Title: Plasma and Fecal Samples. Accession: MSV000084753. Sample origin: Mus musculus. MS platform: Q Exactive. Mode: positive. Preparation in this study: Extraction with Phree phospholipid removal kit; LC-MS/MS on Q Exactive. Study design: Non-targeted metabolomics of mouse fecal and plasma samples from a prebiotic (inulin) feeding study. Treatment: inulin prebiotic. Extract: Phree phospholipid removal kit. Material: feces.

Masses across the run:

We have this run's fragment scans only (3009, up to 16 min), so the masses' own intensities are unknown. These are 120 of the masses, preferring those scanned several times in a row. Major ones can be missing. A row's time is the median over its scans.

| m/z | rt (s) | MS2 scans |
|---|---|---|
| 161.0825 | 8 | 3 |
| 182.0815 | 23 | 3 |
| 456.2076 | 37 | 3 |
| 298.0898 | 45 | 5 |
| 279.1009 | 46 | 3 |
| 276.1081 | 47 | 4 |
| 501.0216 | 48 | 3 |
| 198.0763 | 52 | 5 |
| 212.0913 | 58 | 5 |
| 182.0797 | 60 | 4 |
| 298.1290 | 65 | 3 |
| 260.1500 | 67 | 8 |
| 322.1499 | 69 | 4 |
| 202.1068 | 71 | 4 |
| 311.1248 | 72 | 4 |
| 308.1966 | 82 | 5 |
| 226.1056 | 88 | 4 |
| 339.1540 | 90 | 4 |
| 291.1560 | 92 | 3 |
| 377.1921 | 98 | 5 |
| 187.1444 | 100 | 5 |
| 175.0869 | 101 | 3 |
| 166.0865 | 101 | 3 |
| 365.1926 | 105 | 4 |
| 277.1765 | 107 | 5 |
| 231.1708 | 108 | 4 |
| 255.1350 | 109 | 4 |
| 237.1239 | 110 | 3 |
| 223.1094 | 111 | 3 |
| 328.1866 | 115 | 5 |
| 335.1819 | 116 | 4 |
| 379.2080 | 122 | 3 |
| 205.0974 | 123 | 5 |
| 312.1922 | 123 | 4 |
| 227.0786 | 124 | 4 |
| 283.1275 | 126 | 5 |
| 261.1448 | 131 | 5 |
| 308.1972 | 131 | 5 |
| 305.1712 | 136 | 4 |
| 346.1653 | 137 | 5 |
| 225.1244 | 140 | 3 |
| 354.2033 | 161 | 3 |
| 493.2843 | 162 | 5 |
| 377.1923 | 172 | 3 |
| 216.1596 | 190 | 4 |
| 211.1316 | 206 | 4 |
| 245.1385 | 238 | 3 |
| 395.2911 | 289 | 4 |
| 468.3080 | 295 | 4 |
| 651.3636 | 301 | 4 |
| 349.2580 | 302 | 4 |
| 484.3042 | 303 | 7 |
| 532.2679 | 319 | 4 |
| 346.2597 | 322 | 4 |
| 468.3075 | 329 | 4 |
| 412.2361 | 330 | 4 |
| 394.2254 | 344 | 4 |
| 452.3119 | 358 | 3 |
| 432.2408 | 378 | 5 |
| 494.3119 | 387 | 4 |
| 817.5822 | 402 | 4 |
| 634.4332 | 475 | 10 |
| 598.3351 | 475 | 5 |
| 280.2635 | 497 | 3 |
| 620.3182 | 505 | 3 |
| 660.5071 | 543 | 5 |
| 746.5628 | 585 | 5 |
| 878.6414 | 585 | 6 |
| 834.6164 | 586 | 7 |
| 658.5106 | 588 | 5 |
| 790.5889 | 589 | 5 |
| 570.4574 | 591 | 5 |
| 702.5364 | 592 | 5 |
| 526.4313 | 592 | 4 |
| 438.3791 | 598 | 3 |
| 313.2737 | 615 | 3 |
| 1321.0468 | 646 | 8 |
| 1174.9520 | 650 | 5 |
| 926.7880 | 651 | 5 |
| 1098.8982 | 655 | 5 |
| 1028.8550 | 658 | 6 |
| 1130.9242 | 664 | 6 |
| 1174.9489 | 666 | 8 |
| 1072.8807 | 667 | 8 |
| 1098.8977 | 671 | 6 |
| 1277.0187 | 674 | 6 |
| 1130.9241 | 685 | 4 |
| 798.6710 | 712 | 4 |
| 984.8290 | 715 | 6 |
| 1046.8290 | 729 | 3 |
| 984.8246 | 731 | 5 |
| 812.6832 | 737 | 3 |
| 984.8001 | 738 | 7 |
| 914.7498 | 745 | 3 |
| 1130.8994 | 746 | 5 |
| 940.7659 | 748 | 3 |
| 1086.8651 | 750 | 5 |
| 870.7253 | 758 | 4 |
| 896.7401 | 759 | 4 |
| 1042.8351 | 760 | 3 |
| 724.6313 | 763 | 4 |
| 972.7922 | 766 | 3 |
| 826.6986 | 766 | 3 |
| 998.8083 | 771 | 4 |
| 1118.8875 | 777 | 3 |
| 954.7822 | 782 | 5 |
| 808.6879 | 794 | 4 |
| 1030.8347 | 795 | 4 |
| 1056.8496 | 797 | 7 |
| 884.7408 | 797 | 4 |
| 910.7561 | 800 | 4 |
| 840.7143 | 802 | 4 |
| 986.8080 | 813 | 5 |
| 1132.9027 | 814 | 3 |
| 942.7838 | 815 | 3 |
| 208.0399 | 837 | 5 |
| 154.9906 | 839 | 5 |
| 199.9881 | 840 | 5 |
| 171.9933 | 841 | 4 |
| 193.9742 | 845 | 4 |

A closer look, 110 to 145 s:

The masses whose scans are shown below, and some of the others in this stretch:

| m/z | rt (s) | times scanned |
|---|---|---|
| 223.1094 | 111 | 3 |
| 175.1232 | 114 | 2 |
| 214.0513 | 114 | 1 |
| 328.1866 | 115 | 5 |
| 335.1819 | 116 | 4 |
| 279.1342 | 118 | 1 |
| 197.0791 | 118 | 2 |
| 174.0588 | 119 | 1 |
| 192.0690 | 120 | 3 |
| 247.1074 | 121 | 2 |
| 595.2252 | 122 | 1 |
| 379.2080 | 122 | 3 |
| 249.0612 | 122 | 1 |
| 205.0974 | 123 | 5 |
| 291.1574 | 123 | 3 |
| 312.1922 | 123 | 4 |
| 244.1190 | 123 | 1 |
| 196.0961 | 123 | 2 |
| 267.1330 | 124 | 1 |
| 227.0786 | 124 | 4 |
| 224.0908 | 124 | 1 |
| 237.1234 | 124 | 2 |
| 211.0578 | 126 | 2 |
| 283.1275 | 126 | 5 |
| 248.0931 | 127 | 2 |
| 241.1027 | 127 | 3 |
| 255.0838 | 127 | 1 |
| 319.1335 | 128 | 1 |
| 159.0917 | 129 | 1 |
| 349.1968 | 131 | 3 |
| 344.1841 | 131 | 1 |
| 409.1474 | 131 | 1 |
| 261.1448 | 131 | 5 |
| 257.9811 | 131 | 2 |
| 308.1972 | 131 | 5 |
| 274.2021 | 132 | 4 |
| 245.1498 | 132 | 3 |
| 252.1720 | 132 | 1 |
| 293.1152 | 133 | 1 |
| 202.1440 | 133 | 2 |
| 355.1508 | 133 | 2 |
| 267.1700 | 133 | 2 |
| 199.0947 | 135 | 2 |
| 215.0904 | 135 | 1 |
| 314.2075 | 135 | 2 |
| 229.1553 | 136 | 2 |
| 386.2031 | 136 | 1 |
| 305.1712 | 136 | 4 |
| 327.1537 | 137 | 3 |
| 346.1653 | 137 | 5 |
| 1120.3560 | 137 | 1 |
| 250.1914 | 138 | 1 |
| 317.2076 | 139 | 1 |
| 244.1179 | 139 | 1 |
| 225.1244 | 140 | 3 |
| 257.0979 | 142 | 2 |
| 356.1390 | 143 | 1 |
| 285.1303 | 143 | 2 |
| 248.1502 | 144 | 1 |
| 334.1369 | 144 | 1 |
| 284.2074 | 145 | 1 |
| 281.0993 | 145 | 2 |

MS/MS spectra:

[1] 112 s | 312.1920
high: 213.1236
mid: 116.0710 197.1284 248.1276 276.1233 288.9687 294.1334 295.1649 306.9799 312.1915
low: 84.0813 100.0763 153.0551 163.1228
Likely Val-pro-pro, CC(C)C(N)C(=O)N1CCCC1C(=O)N1CCCC1C(=O)O or a close isomer (C15H25N3O4, [M+H]+).
Peaks: m/z 84.0813 C5H10N+; m/z 100.0763 C5H10NO+; m/z 116.0710 C5H10NO2+; m/z 153.0551 C8H9O3+; m/z 163.1228 C10H15N2+; m/z 197.1284 C10H17N2O2+; m/z 213.1236 C10H17N2O3+ loss of C5H9NO; m/z 248.1276 C14H18NO3+; m/z 295.1649 C15H23N2O4+ loss of NH3; m/z 312.1915 C15H26N3O4+ precursor
Candidates for C15H25N3O4 [M+H]+, with the chance of each: Val-pro-pro, CC(C)C(N)C(=O)N1CCCC1C(=O)N1CCCC1C(=O)O (33%); NCCCCC(=O)N1CCCC1C(=O)N1CCCC1C(=O)O (in silico) (4%); none of these (63%)

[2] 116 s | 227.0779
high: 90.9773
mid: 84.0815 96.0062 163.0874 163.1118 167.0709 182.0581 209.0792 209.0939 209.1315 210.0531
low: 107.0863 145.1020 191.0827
Low-mass fragments fit 107.0863 C8H11+, 84.0815 C5H10N+. Often a marker: 84.0815 (lysine or pipecolate immonium); isomers are possible. No formula scored well. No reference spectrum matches.

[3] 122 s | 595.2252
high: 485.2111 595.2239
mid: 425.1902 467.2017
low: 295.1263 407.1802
Best formula C32H32F2N2O7 as [M+H]+; not identified further.

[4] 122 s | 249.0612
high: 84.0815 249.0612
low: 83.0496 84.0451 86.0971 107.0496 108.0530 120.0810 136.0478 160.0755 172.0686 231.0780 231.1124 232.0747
Low-mass fragments fit 84.0451 C4H6NO+, 83.0496 C5H7O+. No formula scored well. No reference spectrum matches.

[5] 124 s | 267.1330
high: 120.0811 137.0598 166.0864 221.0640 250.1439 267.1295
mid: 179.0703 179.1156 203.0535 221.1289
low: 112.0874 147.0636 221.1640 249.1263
Neutral losses: CH2O2 to 221.1289. Low-mass fragments fit 120.0811 C8H10N+. Often a marker: 120.0811 (phenylalanine immonium); isomers are possible. No formula scored well. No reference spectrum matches.

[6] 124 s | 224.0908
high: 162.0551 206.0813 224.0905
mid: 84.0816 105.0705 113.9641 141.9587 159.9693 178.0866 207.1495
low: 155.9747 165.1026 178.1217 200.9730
Neutral losses: H2O to 206.0813, CH2O2 to 178.0866. Low-mass fragments fit 105.0705 C8H9+, 84.0816 C5H10N+. Often a marker: 84.0816 (lysine or pipecolate immonium); isomers are possible. No formula scored well. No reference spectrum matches.

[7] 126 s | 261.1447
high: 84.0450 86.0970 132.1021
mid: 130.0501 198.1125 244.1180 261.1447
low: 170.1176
Neutral formula C11H20N2O5 ([M+H]+); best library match gamma-Glutamylleucine, SMILES CC(C)CC(N=C(O)CCC(N)C(=O)O)C(=O)O. A positional isomer or stereoisomer could give the same spectrum. Compound class: Organic acids and derivatives > Carboxylic acids and derivatives.
Peaks: m/z 84.0450 C4H6NO+; m/z 86.0970 C5H12N+; m/z 130.0501 C5H8NO3+; m/z 132.1021 C6H14NO2+; m/z 170.1176 C9H16NO2+ loss of C2H5NO3; m/z 198.1125 C10H16NO3+ loss of CH5NO2; m/z 244.1180 C11H18NO5+ loss of NH3; m/z 261.1447 C11H21N2O5+ precursor

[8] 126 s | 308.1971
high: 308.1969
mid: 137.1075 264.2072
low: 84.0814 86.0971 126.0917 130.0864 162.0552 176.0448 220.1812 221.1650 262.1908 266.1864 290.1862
Ion C16H26N3O3+, likely [M+H]+ of C16H25N3O3; structure open. Likely class: Carboxylic acids and derivatives.
Peaks: m/z 84.0814 C5H10N+; m/z 86.0971 C5H12N+; m/z 126.0917 C7H12NO+; m/z 130.0864 C6H12NO2+; m/z 137.1075 C8H13N2+; m/z 162.0552 C9H8NO2+; m/z 220.1812 C13H22N3+ loss of C3H4O3; m/z 221.1650 C13H21N2O+ loss of C3H5NO2; m/z 262.1908 C15H24N3O+ loss of CH2O2; m/z 264.2072 C15H26N3O+ loss of CO2; m/z 266.1864 C14H24N3O2+ loss of C2H2O; m/z 290.1862 C16H24N3O2+ loss of H2O; m/z 308.1969 C16H26N3O3+ precursor
Candidates for C16H25N3O3 [M+H]+, with the chance of each: CC(=O)NC(CCCCNCCCc1cccnc1)C(=O)O (in silico) (15%); CC(=O)NC(CCCCN=c1cc(C)n(C)c(C)c1)C(=O)O (in silico) (3%); none of these (82%)

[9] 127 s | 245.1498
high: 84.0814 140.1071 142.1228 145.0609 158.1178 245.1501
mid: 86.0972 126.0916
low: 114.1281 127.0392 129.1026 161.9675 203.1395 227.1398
Ion formula C11H21N2O4+; adduct and structure open. Likely class: Carboxylic acids and derivatives.
Peaks: m/z 84.0814 C5H10N+; m/z 86.0972 C5H12N+; m/z 114.1281 C7H16N+; m/z 126.0916 C7H12NO+; m/z 127.0392 C6H7O3+; m/z 129.1026 C6H13N2O+; m/z 140.1071 C8H14NO+; m/z 142.1228 C8H16NO+; m/z 145.0609 C5H9N2O3+; m/z 158.1178 C8H16NO2+ loss of C3H5NO2; m/z 203.1395 C9H19N2O3+ loss of C2H2O; m/z 227.1398 C11H19N2O3+ loss of H2O; m/z 245.1501 C11H21N2O4+ precursor

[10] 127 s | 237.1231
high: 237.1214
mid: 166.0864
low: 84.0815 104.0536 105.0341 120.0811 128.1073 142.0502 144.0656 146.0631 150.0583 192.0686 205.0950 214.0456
Low-mass fragments fit 144.0656 C6H10NO3+, 142.0502 C6H8NO3+, 128.1073 C7H14NO+, 120.0811 C8H10N+, 84.0815 C5H10N+. Often a marker: 120.0811 (phenylalanine immonium), 84.0815 (lysine or pipecolate immonium); isomers are possible. No formula scored well. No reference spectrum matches.

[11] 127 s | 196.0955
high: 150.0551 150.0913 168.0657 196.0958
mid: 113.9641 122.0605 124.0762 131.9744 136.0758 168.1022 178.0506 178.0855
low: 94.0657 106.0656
Ion formula C10H14NO3+; adduct and structure open.
Peaks: m/z 94.0657 C6H8N+; m/z 106.0656 C7H8N+ loss of C3H6O3; m/z 122.0605 C7H8NO+ loss of C3H6O2; m/z 124.0762 C7H10NO+ loss of C3H4O2; m/z 136.0758 C8H10NO+ loss of C2H4O2; m/z 150.0551 C8H8NO2+ loss of C2H6O; m/z 150.0913 C9H12NO+ loss of CH2O2; m/z 168.0657 C8H10NO3+ loss of C2H4; m/z 168.1022 C9H14NO2+ loss of CO; m/z 196.0958 C10H14NO3+ precursor

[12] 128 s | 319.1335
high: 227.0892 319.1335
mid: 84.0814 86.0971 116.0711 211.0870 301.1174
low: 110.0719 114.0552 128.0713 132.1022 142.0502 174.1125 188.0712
Low-mass fragments fit 142.0502 C6H8NO3+, 132.1022 C6H14NO2+, 128.0713 C6H10NO2+, 116.0711 C5H10NO2+, 114.0552 C5H8NO2+, 86.0971 C5H12N+, 84.0814 C5H10N+. Often a marker: 86.0971 (leucine or isoleucine immonium), 84.0814 (lysine or pipecolate immonium); isomers are possible. No formula scored well. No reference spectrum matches.

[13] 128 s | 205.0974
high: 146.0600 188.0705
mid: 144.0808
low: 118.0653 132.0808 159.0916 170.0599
Tryptophan, C11H12N2O2, [M+H]+, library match (level 2). SMILES NC(Cc1c[nH]c2ccccc12)C(=O)O The spectrum does not separate it from O=C(O)CNCc1c[nH]c2ccccc12.
Peaks: m/z 118.0653 C8H8N+ loss of C3H5NO2; m/z 132.0808 C9H10N+ loss of C2H3NO2; m/z 144.0808 C10H10N+ loss of CH3NO2; m/z 146.0600 C9H8NO+ loss of C2H5NO; m/z 159.0916 C10H11N2+ loss of CH2O2; m/z 170.0599 C11H8NO+ loss of H2O + NH3; m/z 188.0705 C11H10NO2+ loss of NH3

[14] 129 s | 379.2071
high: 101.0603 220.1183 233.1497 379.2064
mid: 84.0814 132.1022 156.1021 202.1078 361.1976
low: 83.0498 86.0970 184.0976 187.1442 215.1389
Ion C16H31N2O8+, likely [M+H]+ of C16H30N2O8; structure open.
Peaks: m/z 83.0498 C5H7O+; m/z 84.0814 C5H10N+; m/z 86.0970 C5H12N+; m/z 101.0603 C5H9O2+; m/z 132.1022 C6H14NO2+; m/z 156.1021 C8H14NO2+; m/z 184.0976 C9H14NO3+; m/z 187.1442 C9H19N2O2+; m/z 202.1078 C9H16NO4+; m/z 215.1389 C10H19N2O3+; m/z 220.1183 C9H18NO5+; m/z 233.1497 C10H21N2O4+; m/z 361.1976 C16H29N2O7+ loss of H2O; m/z 379.2064 C16H31N2O8+ precursor

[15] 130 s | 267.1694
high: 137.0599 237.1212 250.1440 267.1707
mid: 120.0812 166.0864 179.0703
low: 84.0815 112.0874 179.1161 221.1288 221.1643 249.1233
Ion formula C14H23N2O3+; adduct and structure open. Likely class: Phenols. May be an in-source fragment.
Peaks: m/z 84.0815 C5H10N+; m/z 120.0812 C8H10N+; m/z 137.0599 C8H9O2+; m/z 166.0864 C9H12NO2+; m/z 179.0703 C10H11O3+ loss of C4H12N2; m/z 221.1288 C12H17N2O2+ loss of C2H6O; m/z 221.1643 C13H21N2O+ loss of CH2O2; m/z 250.1440 C14H20NO3+ loss of NH3; m/z 267.1707 C14H23N2O3+ precursor

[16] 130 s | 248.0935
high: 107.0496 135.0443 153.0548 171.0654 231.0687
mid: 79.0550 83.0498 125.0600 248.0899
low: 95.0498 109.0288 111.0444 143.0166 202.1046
Ion formula C10H18NO4S+; adduct and structure open.
Peaks: m/z 79.0550 C6H7+; m/z 83.0498 C5H7O+; m/z 95.0498 C6H7O+; m/z 107.0496 C7H7O+; m/z 109.0288 C6H5O2+; m/z 111.0444 C6H7O2+; m/z 125.0600 C7H9O2+; m/z 135.0443 C8H7O2+; m/z 143.0166 C6H7O2S+; m/z 153.0548 C8H9O3+; m/z 171.0654 C8H11O4+ loss of C2H7NS; m/z 231.0687 C10H15O4S+ loss of NH3

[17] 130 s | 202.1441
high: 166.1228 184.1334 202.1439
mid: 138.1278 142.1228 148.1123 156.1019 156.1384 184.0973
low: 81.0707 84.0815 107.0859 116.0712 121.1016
Ion C10H20NO3+, likely [M+H]+ of C10H19NO3; structure open.
Peaks: m/z 81.0707 C6H9+; m/z 84.0815 C5H10N+; m/z 107.0859 C8H11+; m/z 116.0712 C5H10NO2+ loss of C5H10O; m/z 121.1016 C9H13+; m/z 138.1278 C9H16N+ loss of CH2O2 + H2O; m/z 142.1228 C8H16NO+ loss of C2H4O2; m/z 148.1123 C10H14N+ loss of 3 H2O; m/z 156.1019 C8H14NO2+ loss of C2H6O; m/z 156.1384 C9H18NO+ loss of CH2O2; m/z 166.1228 C10H16NO+ loss of 2 H2O; m/z 184.1334 C10H18NO2+ loss of H2O; m/z 202.1439 C10H20NO3+ precursor
Candidates for C10H19NO3 [M+H]+, with the chance of each: 4-amino-5-oxodecanoic acid, CCCCCC(=O)C(N)CCC(=O)O (24%); 8(S)-Amino-2(R)-methyl-7-oxononanoic acid, CC(N)C(=O)CCCCC(C)C(=O)O (4%); none of these (72%)

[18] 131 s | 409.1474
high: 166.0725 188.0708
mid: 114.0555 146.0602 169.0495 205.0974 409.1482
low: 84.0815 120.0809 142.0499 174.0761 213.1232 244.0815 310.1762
Low-mass fragments fit 114.0555 C5H8NO2+. No formula scored well. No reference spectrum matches.

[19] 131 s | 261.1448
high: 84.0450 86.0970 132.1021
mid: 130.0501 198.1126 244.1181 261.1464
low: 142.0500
Level 2: gamma-Glutamylleucine | C11H20N2O5 | [M+H]+ | CC(C)CC(N=C(O)CCC(N)C(=O)O)C(=O)O A positional isomer or stereoisomer could give the same spectrum.
Peaks: m/z 84.0450 C4H6NO+; m/z 86.0970 C5H12N+; m/z 130.0501 C5H8NO3+; m/z 132.1021 C6H14NO2+; m/z 142.0500 C6H8NO3+; m/z 198.1126 C10H16NO3+ loss of CH5NO2; m/z 244.1181 C11H18NO5+ loss of NH3; m/z 261.1464 C11H21N2O5+ precursor

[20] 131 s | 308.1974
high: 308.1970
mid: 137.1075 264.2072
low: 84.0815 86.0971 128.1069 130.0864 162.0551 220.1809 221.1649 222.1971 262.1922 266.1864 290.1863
Ion C16H26N3O3+, likely [M+H]+ of C16H25N3O3; structure open. Likely class: Carboxylic acids and derivatives.
Peaks: m/z 84.0815 C5H10N+; m/z 86.0971 C5H12N+; m/z 128.1069 C7H14NO+; m/z 130.0864 C6H12NO2+; m/z 137.1075 C8H13N2+; m/z 162.0551 C9H8NO2+; m/z 220.1809 C13H22N3+ loss of C3H4O3; m/z 221.1649 C13H21N2O+ loss of C3H5NO2; m/z 222.1971 C13H24N3+ loss of C3H2O3; m/z 262.1922 C15H24N3O+ loss of CH2O2; m/z 264.2072 C15H26N3O+ loss of CO2; m/z 266.1864 C14H24N3O2+ loss of C2H2O; m/z 290.1863 C16H24N3O2+ loss of H2O; m/z 308.1970 C16H26N3O3+ precursor
Candidates for C16H25N3O3 [M+H]+, with the chance of each: CC(=O)NC(CCCCNCCCc1cccnc1)C(=O)O (in silico) (15%); CC(=O)NC(CCCCN=c1cc(C)n(C)c(C)c1)C(=O)O (in silico) (3%); none of these (82%)

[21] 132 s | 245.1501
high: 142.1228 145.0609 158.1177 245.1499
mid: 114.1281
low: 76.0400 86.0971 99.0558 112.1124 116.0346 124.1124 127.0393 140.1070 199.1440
Ion C11H21N2O4+, likely [M+H]+ of C11H20N2O4; structure open. Likely class: Carboxylic acids and derivatives.
Peaks: m/z 76.0400 C2H6NO2+; m/z 86.0971 C5H12N+; m/z 99.0558 C4H7N2O+; m/z 112.1124 C7H14N+; m/z 114.1281 C7H16N+; m/z 116.0346 C4H6NO3+; m/z 124.1124 C8H14N+; m/z 127.0393 C6H7O3+; m/z 140.1070 C8H14NO+; m/z 142.1228 C8H16NO+; m/z 145.0609 C5H9N2O3+; m/z 158.1177 C8H16NO2+ loss of C3H5NO2; m/z 199.1440 C10H19N2O2+ loss of CH2O2; m/z 245.1499 C11H21N2O4+ precursor

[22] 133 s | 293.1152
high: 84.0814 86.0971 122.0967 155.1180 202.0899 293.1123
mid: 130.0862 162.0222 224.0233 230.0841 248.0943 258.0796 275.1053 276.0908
Ion formula probably C11H21N2O5S+.
Peaks: m/z 84.0814 C5H10N+; m/z 86.0971 C5H12N+; m/z 122.0967 C8H12N+; m/z 130.0862 C6H12NO2+; m/z 155.1180 C8H15N2O+; m/z 162.0222 C5H8NO3S+; m/z 202.0899 C9H16NO2S+ loss of C2H5NO3; m/z 230.0841 C10H16NO3S+ loss of CH5NO2; m/z 258.0796 C11H16NO4S+ loss of H2O + NH3; m/z 275.1053 C11H19N2O4S+ loss of H2O; m/z 276.0908 C11H18NO5S+ loss of NH3

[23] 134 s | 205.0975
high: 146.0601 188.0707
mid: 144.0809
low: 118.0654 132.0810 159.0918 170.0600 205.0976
[M+H]+ of Tryptophan (C11H12N2O2); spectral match. NC(Cc1c[nH]c2ccccc12)C(=O)O Could also be O=C(O)CNCc1c[nH]c2ccccc12.
Peaks: m/z 118.0654 C8H8N+ loss of C3H5NO2; m/z 132.0810 C9H10N+ loss of C2H3NO2; m/z 144.0809 C10H10N+ loss of CH3NO2; m/z 146.0601 C9H8NO+ loss of C2H5NO; m/z 159.0918 C10H11N2+ loss of CH2O2; m/z 170.0600 C11H8NO+ loss of H2O + NH3; m/z 188.0707 C11H10NO2+ loss of NH3; m/z 205.0976 C11H13N2O2+ precursor

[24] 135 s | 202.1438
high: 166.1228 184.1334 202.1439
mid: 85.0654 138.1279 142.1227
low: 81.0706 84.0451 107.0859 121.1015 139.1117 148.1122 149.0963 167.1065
Ion C10H20NO3+, likely [M+H]+ of C10H19NO3; structure open.
Peaks: m/z 81.0706 C6H9+; m/z 84.0451 C4H6NO+; m/z 85.0654 C5H9O+; m/z 107.0859 C8H11+; m/z 121.1015 C9H13+; m/z 138.1279 C9H16N+ loss of CH2O2 + H2O; m/z 139.1117 C9H15O+ loss of CH5NO2; m/z 142.1227 C8H16NO+ loss of C2H4O2; m/z 148.1122 C10H14N+ loss of 3 H2O; m/z 149.0963 C10H13O+ loss of 2 H2O + NH3; m/z 166.1228 C10H16NO+ loss of 2 H2O; m/z 167.1065 C10H15O2+ loss of H2O + NH3; m/z 184.1334 C10H18NO2+ loss of H2O; m/z 202.1439 C10H20NO3+ precursor
Candidates for C10H19NO3 [M+H]+, with the chance of each: 10-amino-9-oxodecanoic acid, NCC(=O)CCCCCCCC(=O)O (10%); none of these (90%)

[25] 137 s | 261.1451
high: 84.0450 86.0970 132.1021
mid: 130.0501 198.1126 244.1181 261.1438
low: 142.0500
Level 2: gamma-Glutamylleucine | C11H20N2O5 | [M+H]+ | C(C)(C)CC(N=C(O)CCC(N)C(=O)O)C(=O)O No standard was run, so an isomer is possible.
Peaks: m/z 84.0450 C4H6NO+; m/z 86.0970 C5H12N+; m/z 130.0501 C5H8NO3+; m/z 132.1021 C6H14NO2+; m/z 142.0500 C6H8NO3+; m/z 198.1126 C10H16NO3+ loss of CH5NO2; m/z 244.1181 C11H18NO5+ loss of NH3; m/z 261.1438 C11H21N2O5+ precursor

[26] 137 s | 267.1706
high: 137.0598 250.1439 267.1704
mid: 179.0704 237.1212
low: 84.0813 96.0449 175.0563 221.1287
Ion formula C14H23N2O3+; adduct and structure open. Likely class: Phenols. May be an in-source fragment.
Peaks: m/z 96.0449 C5H6NO+; m/z 137.0598 C8H9O2+; m/z 179.0704 C10H11O3+ loss of C4H12N2; m/z 221.1287 C12H17N2O2+ loss of C2H6O; m/z 250.1439 C14H20NO3+ loss of NH3; m/z 267.1704 C14H23N2O3+ precursor

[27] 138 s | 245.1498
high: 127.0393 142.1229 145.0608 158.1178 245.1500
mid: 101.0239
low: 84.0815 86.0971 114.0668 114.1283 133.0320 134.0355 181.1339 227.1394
Ion C11H21N2O4+, likely [M+H]+ of C11H20N2O4; structure open. Likely class: Carboxylic acids and derivatives.
Peaks: m/z 84.0815 C5H10N+; m/z 86.0971 C5H12N+; m/z 101.0239 C4H5O3+; m/z 114.1283 C7H16N+; m/z 127.0393 C6H7O3+; m/z 142.1229 C8H16NO+; m/z 145.0608 C5H9N2O3+; m/z 158.1178 C8H16NO2+ loss of C3H5NO2; m/z 181.1339 C10H17N2O+ loss of CH2O2 + H2O; m/z 227.1394 C11H19N2O3+ loss of H2O; m/z 245.1500 C11H21N2O4+ precursor

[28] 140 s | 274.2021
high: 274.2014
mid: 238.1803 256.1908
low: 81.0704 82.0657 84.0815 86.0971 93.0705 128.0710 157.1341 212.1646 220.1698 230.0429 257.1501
Ion C14H28NO4+, likely [M+H]+ of C14H27NO4; structure open.
Peaks: m/z 81.0704 C6H9+; m/z 82.0657 C5H8N+; m/z 84.0815 C5H10N+; m/z 86.0971 C5H12N+; m/z 93.0705 C7H9+; m/z 128.0710 C6H10NO2+; m/z 212.1646 C12H22NO2+ loss of C2H6O2; m/z 220.1698 C14H22NO+ loss of 3 H2O; m/z 238.1803 C14H24NO2+ loss of 2 H2O; m/z 256.1908 C14H26NO3+ loss of H2O; m/z 274.2014 C14H28NO4+ precursor

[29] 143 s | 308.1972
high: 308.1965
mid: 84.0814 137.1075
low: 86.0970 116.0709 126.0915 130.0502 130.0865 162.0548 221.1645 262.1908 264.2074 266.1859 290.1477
Ion C16H26N3O3+, likely [M+H]+ of C16H25N3O3; structure open. Likely class: Carboxylic acids and derivatives.
Peaks: m/z 84.0814 C5H10N+; m/z 86.0970 C5H12N+; m/z 116.0709 C5H10NO2+; m/z 126.0915 C7H12NO+; m/z 130.0502 C5H8NO3+; m/z 130.0865 C6H12NO2+; m/z 137.1075 C8H13N2+; m/z 162.0548 C9H8NO2+; m/z 221.1645 C13H21N2O+ loss of C3H5NO2; m/z 262.1908 C15H24N3O+ loss of CH2O2; m/z 264.2074 C15H26N3O+ loss of CO2; m/z 266.1859 C14H24N3O2+ loss of C2H2O; m/z 308.1965 C16H26N3O3+ precursor
Candidates for C16H25N3O3 [M+H]+, with the chance of each: CC(=O)NC(CCCCNCCCc1cccnc1)C(=O)O (in silico) (15%); CC(=O)NC(CCCCN=c1cc(C)n(C)c(C)c1)C(=O)O (in silico) (3%); none of these (82%)

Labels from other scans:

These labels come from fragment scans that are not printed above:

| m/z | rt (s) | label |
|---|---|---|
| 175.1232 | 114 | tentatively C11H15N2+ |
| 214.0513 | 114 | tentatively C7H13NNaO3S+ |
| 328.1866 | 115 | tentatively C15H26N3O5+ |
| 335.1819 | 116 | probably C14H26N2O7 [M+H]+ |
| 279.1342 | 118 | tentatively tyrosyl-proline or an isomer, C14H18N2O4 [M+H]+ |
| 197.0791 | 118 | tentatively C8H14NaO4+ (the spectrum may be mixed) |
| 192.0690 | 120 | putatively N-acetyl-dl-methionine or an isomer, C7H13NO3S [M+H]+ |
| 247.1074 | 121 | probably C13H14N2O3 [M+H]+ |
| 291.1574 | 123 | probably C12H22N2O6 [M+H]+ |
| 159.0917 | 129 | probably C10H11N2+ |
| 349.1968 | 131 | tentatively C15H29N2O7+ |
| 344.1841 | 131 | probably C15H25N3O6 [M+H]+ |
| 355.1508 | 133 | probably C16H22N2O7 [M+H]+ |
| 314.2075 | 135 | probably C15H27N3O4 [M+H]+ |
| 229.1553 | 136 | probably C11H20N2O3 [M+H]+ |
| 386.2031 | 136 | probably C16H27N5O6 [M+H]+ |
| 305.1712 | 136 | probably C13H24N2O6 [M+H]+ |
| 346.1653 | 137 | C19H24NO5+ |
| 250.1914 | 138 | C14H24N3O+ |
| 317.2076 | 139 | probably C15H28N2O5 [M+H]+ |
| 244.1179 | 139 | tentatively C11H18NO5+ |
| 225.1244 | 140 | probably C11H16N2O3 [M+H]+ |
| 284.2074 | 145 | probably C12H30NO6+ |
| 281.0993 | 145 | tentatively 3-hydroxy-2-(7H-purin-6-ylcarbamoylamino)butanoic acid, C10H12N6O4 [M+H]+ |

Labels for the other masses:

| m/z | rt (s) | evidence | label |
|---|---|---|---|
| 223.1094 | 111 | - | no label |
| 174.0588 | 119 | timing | probably [M+H-H2O]+ of the molecule that gives 192.0690 (putatively N-acetyl-dl-methionine or an isomer) |
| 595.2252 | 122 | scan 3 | probably C32H32F2N2O7 [M+H]+ |
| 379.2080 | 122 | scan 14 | probably C16H30N2O8 [M+H]+ |
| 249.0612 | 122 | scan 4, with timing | probably [M+2Na-H]+ of the molecule that gives 205.0974 (putatively Tryptophan or an isomer) |
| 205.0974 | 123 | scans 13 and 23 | putatively Tryptophan or an isomer, C11H12N2O2 [M+H]+ |
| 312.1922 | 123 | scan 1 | likely Val-pro-pro or an isomer, C15H25N3O4 [M+H]+ |
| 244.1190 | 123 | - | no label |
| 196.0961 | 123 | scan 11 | C10H14NO3+ |
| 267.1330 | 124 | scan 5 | no label |
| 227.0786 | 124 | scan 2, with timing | probably [M+Na]+ of the molecule that gives 205.0974 (putatively Tryptophan or an isomer) |
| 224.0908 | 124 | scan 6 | no label |
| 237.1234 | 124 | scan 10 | no label |
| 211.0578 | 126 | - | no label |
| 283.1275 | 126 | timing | probably [M+Na]+ of the molecule that gives 261.1448 (putatively gamma-Glutamylleucine or an isomer) |
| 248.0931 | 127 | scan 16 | C10H18NO4S+ |
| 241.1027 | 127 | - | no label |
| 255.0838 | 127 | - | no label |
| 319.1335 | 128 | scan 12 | no label |
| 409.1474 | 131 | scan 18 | no label |
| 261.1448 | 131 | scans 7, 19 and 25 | putatively gamma-Glutamylleucine or an isomer, C11H20N2O5 [M+H]+ |
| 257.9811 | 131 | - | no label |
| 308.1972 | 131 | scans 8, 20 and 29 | probably C16H25N3O3 [M+H]+ |
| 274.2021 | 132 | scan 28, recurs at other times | probably C14H27NO4 [M+H]+ (perhaps background, or a peak's tail) |
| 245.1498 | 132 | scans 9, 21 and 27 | probably C11H20N2O4 [M+H]+ |
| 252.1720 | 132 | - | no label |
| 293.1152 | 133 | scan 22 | tentatively C11H21N2O5S+ |
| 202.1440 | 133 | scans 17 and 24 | probably C10H19NO3 [M+H]+ |
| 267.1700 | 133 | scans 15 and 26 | C14H23N2O3+ |
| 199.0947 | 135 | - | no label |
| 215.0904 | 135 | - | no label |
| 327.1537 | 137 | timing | probably [M+Na]+ of the molecule that gives 305.1712 (C13H24N2O6) |
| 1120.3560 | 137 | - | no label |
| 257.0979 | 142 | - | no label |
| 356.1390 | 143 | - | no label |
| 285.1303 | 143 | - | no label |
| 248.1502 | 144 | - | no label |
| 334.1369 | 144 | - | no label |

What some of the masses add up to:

- At 120 s, 2 masses probably come from one molecule, putatively N-acetyl-dl-methionine or an isomer (C7H13NO3S): 192.0690 [M+H]+ and 174.0588 [M+H-H2O]+.
- At 123 s, 3 masses probably come from one molecule, putatively Tryptophan or an isomer (C11H12N2O2): 205.0974 [M+H]+, 227.0786 [M+Na]+ and 249.0612 [M+2Na-H]+.
- At 131 s, 2 masses probably come from one molecule, putatively gamma-Glutamylleucine or an isomer (C11H20N2O5): 261.1448 [M+H]+ and 283.1275 [M+Na]+.
- At 136 s, 2 masses probably come from one molecule, C13H24N2O6: 305.1712 [M+H]+ and 327.1537 [M+Na]+.